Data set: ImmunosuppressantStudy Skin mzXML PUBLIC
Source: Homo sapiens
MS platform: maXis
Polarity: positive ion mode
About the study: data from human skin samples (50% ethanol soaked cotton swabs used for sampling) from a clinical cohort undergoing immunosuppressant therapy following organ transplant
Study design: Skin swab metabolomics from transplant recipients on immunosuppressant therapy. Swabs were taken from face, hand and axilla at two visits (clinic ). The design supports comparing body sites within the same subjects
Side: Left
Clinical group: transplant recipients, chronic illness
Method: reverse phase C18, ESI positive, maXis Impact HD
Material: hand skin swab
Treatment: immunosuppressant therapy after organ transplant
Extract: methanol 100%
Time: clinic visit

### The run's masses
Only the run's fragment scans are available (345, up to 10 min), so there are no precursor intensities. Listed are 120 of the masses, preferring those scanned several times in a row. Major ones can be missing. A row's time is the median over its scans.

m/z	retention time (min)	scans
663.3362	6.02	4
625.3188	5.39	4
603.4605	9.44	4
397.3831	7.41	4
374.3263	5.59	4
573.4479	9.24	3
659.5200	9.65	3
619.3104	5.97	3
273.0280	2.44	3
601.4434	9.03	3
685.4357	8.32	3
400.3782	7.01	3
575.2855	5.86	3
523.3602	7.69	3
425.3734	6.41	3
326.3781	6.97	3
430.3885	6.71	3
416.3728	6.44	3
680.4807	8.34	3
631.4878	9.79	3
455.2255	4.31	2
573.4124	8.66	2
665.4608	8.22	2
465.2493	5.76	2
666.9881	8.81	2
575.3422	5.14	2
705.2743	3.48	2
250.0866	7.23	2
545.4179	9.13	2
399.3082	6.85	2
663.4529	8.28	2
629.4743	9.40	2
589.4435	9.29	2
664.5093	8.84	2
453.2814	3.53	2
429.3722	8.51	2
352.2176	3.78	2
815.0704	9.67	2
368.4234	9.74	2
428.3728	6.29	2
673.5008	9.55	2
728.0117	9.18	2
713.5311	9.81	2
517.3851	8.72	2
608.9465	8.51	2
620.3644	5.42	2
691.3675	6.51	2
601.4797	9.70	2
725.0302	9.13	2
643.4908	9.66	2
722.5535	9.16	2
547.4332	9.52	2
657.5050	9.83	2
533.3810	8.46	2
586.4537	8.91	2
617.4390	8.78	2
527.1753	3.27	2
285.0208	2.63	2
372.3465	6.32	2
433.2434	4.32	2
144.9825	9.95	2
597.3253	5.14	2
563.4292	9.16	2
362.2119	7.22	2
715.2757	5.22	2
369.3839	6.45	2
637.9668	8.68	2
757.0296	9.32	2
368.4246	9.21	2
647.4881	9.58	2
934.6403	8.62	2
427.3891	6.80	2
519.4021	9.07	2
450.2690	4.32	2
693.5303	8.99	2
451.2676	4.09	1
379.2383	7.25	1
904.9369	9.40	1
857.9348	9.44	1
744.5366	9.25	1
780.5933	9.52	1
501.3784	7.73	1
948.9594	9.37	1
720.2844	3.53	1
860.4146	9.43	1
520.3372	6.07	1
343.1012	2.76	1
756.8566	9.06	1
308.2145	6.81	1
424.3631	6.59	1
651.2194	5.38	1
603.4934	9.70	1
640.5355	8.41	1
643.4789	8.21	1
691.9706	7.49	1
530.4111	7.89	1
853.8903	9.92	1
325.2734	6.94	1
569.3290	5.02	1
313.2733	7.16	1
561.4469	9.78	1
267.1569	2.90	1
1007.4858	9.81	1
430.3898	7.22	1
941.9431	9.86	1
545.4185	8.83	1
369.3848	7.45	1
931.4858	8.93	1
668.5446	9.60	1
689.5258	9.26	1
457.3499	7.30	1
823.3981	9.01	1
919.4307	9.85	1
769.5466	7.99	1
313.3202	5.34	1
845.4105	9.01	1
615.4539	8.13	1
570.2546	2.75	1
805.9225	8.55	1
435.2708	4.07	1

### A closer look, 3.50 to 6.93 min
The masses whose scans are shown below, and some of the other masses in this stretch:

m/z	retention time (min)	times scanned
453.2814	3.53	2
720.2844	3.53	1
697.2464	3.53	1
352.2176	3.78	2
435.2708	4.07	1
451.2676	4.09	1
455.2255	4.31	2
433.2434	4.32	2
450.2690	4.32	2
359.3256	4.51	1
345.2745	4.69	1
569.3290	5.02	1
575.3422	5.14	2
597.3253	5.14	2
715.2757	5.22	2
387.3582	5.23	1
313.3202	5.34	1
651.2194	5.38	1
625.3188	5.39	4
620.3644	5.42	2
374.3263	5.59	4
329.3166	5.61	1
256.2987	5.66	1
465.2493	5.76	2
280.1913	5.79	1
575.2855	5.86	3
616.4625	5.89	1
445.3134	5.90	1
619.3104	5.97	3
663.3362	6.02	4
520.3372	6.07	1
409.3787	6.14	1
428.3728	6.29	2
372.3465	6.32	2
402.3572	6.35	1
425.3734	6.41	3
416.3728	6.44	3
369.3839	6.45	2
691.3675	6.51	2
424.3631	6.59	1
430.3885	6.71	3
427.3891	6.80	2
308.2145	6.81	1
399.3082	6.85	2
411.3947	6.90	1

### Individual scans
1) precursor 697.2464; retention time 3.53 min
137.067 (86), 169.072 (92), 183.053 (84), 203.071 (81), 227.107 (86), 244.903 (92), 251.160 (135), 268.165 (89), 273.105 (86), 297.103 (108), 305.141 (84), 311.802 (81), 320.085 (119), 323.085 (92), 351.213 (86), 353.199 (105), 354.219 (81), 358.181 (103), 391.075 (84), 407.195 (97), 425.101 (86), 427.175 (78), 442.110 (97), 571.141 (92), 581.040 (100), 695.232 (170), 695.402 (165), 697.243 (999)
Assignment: Tentative composition C34H42NaO14+. Another ion of the same compound would help confirm this.

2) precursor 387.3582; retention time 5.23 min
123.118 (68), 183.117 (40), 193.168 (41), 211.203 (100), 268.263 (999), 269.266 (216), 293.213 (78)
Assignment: Tentatively CCCCCCCCCCCCCC(=O)NCCC[N+](C)(C)CC(O)CO or a related isomer (C22H47N2O3, [M]+). This scan alone may not settle the call.
Peak assignments:
  268.263 = C17H34NO+

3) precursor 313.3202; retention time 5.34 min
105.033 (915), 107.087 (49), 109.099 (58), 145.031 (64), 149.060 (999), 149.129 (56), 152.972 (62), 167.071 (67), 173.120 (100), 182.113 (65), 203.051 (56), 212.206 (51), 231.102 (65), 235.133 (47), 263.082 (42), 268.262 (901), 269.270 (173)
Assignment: Tentative composition C19H41N2O+.

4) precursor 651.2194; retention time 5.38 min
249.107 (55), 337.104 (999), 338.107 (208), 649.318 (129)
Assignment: Tentative composition C36H36NaO10+.
Peak assignments:
  337.104 = C18H18NaO5+

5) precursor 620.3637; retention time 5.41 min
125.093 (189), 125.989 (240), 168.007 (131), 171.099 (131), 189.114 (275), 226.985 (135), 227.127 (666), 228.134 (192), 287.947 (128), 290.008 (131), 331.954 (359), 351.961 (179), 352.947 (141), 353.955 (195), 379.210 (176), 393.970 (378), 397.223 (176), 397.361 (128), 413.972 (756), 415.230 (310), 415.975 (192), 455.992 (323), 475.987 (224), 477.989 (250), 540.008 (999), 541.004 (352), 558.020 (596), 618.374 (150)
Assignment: Composition C30H54NO12+; not identified further. This scan alone may not settle the call. Some main peaks are unassigned, so the spectrum may be mixed.

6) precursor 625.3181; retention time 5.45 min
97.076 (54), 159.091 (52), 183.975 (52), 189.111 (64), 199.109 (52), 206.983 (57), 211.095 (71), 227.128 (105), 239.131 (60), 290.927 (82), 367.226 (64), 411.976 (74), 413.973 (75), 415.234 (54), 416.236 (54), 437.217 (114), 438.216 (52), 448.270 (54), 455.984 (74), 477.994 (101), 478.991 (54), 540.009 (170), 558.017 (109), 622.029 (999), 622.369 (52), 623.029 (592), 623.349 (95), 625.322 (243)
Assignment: Tentative composition C30H50NaO12+. This scan alone may not settle the call. Some main peaks are unassigned, so the spectrum may be mixed.

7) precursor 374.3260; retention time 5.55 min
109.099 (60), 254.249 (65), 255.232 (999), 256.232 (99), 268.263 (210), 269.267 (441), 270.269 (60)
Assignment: Tentatively bis(2-hydroxyethyl)-methyl-(2-tetradecanoyloxyethyl)azanium, CCCCCCCCCCCCCC(=O)OCC[N+](C)(CCO)CCO or a related isomer (C21H44NO4, [M]+).
Peak assignments:
  254.249 = C16H32NO+
  255.232 = C16H31O2+
  268.263 = C17H34NO+

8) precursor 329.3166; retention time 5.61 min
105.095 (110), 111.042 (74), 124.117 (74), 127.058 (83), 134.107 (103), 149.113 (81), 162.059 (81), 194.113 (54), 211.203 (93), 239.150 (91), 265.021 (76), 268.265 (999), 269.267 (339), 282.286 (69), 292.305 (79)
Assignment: Tentative composition C19H41N2O2+. This scan alone may not settle the call.
Structure candidates for C19H40N2O2 [M+H]+, most likely first:
  N,N-dimethyl-3-(tetradecanoylamino)propan-1-amine oxide, CCCCCCCCCCCCCC(=O)NCCC[N+](C)(C)[O-], p=0.25
  not listed, p=0.75
Peak assignments:
  268.265 = C17H34NO+

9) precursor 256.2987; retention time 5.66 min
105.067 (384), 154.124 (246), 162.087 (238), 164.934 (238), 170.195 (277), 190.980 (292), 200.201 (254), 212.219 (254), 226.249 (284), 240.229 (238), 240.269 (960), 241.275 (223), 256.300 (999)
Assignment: Composition C17H38N+; not identified further. This scan alone may not settle the call. Some main peaks are unassigned, so the spectrum may be mixed.

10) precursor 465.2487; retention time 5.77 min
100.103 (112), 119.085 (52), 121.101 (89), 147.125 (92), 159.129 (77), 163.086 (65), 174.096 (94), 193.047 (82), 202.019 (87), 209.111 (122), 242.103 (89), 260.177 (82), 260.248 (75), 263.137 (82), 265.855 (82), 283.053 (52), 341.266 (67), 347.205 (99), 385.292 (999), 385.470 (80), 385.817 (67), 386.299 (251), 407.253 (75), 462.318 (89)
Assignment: Ion C20H42NaO8S+, likely [M+Na]+ of C20H42O8S; structure open. This scan alone may not settle the call.
Structure candidates for C20H42O8S [M+Na]+, most likely first:
  CCCCCCCCCCCCOCCOCCOCCOCCOS(=O)(=O)O, p=0.17
  not listed, p=0.83
Peak assignments:
  119.085 = C9H11+
  121.101 = C9H13+
  341.266 = C18H38NaO4+
  385.292 = C20H42NaO5+

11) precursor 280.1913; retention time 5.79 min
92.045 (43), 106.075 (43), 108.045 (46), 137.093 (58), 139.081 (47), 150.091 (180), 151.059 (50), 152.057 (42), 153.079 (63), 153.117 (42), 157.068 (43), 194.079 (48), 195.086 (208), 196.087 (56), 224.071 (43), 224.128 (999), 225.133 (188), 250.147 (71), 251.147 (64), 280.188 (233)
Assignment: Ion C16H26NO3+, likely [M+H]+ of C16H25NO3; structure open. This scan alone may not settle the call.
Peak assignments:
  108.045 = C6H6NO+
  150.091 = C9H12NO+
  224.128 = C12H18NO3+
  280.188 = precursor

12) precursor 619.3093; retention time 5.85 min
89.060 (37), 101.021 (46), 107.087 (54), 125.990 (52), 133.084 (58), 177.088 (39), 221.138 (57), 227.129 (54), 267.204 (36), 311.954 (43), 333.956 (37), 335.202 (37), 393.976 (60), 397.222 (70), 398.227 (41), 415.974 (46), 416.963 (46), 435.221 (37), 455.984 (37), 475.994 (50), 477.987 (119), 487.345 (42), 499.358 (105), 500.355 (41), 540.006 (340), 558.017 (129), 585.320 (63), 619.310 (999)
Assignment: Mass differences fit H2S to 585.320. Fragments with one fitting formula: 89.060 C4H9O2+. Formula: undetermined. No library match.

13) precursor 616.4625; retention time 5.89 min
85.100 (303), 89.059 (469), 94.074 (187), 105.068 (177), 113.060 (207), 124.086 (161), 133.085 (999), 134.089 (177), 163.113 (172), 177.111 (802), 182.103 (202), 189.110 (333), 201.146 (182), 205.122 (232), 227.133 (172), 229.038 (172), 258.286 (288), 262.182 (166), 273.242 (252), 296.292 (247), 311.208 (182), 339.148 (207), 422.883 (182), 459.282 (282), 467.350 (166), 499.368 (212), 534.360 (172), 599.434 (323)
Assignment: Tentative composition C30H66NO11+.

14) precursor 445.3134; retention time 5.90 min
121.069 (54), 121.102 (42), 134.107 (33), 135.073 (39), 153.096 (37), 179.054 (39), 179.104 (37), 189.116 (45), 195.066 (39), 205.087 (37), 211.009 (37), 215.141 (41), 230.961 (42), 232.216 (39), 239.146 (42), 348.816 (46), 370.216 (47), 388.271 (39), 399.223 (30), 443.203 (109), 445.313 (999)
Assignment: Tentative composition C22H46NaO7+. Another ion of the same compound would help confirm this.

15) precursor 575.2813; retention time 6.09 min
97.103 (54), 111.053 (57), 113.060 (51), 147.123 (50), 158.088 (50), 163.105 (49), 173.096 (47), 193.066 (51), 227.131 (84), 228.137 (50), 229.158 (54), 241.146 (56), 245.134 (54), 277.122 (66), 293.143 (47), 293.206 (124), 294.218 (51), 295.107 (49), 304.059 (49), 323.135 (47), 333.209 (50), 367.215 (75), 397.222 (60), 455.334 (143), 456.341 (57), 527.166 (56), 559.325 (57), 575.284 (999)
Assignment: Tentative composition C29H44NaO10+. This scan alone may not settle the call.

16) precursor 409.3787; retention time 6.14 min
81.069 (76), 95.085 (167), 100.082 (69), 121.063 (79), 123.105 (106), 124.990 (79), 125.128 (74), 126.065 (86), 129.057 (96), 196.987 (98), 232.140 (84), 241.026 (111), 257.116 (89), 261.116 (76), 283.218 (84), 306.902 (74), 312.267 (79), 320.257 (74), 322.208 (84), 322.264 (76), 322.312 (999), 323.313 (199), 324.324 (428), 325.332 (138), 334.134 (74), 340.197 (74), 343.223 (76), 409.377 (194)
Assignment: Ion C25H49N2O2+, likely [M+H]+ of C25H48N2O2; structure open.
Structure candidates for C25H48N2O2 [M+H]+, most likely first:
  N-(3-morpholin-4-ylpropyl)octadec-9-enamide, CCCCCCCCC=CCCCCCCCC(=O)NCCCN1CCOCC1, p=0.39
  not listed, p=0.61
Peak assignments:
  81.069 = C6H9+
  95.085 = C7H11+
  322.312 = C21H40NO+
  409.377 = precursor

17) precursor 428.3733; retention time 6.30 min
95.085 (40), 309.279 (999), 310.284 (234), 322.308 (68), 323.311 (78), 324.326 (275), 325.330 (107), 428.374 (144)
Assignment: Composition C25H50NO4+; not identified further. This scan alone may not settle the call.
Peak assignments:
  95.085 = C7H11+
  309.279 = C20H37O2+
  324.326 = C21H42NO+
  428.374 = precursor

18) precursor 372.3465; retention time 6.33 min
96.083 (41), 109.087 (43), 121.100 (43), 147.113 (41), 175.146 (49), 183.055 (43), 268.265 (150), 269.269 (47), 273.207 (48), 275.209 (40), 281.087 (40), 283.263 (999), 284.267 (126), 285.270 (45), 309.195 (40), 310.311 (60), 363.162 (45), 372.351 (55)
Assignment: Tentative composition C22H46NO3+. This scan alone may not settle the call.
Peak assignments:
  268.265 = C17H34NO+
  283.263 = C18H35O2+
  310.311 = C20H40NO+
  372.351 = precursor

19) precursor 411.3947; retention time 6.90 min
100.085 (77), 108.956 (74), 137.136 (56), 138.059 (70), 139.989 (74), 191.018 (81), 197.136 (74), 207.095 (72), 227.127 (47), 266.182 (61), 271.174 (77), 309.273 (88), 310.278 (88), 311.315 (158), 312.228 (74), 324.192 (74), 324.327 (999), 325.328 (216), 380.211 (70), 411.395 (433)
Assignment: Tentative composition C25H51N2O2+. This scan alone may not settle the call.
Structure candidates for C25H50N2O2 [M+H]+, most likely first:
  N-(3-morpholin-4-ylpropyl)octadecanamide, CCCCCCCCCCCCCCCCCC(=O)NCCCN1CCOCC1, p=0.11
  16-methyl-N-(3-morpholin-4-ylpropyl)heptadecanamide, CC(C)CCCCCCCCCCCCCCC(=O)NCCCN1CCOCC1, p=0.10
  not listed, p=0.79
Peak assignments:
  324.327 = C21H42NO+
  411.395 = precursor

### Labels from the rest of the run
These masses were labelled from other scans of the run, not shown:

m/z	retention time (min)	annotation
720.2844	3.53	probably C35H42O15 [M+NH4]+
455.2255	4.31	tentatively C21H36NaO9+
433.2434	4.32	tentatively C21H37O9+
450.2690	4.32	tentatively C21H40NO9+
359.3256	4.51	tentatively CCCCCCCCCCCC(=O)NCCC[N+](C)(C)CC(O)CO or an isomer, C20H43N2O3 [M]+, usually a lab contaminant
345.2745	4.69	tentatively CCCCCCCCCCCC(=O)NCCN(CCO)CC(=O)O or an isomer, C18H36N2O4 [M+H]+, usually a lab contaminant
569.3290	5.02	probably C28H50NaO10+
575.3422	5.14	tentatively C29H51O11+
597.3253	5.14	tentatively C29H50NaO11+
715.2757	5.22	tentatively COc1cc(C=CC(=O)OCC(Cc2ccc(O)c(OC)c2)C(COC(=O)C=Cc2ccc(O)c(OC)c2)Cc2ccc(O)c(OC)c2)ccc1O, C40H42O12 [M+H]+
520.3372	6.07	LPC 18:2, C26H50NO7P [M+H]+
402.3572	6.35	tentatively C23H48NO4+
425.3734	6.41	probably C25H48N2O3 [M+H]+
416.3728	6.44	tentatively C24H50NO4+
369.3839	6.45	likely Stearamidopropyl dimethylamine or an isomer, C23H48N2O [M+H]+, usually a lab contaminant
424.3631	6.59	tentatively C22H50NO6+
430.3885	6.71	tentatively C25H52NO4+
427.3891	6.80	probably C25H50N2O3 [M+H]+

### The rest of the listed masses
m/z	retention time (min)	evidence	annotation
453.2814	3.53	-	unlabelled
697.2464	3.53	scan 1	tentatively C34H42NaO14+
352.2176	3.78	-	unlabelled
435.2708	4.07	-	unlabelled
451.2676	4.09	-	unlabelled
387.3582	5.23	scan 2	tentatively CCCCCCCCCCCCCC(=O)NCCC[N+](C)(C)CC(O)CO or an isomer, C22H47N2O3 [M]+, usually a lab contaminant
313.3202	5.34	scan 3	tentatively C19H41N2O+
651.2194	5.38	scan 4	tentatively C36H36NaO10+
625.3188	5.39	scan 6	tentatively C30H50NaO12+ (the spectrum may be mixed)
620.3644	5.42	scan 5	probably C30H54NO12+ (the spectrum may be mixed)
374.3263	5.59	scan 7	tentatively bis(2-hydroxyethyl)-methyl-(2-tetradecanoyloxyethyl)azanium or an isomer, C21H44NO4 [M]+, usually a lab contaminant
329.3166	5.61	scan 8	tentatively C19H41N2O2+
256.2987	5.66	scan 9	probably C17H38N+ (the spectrum may be mixed)
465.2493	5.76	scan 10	probably C20H42O8S [M+Na]+
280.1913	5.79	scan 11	probably C16H25NO3 [M+H]+
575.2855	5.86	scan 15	tentatively C29H44NaO10+
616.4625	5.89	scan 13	tentatively C30H66NO11+
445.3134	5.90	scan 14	tentatively C22H46NaO7+
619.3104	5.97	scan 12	unlabelled
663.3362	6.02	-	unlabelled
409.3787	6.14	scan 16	probably C25H48N2O2 [M+H]+
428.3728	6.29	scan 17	probably C25H50NO4+
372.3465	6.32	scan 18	tentatively C22H46NO3+
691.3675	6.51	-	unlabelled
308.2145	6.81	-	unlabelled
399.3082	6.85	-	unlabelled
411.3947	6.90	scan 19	tentatively C25H51N2O2+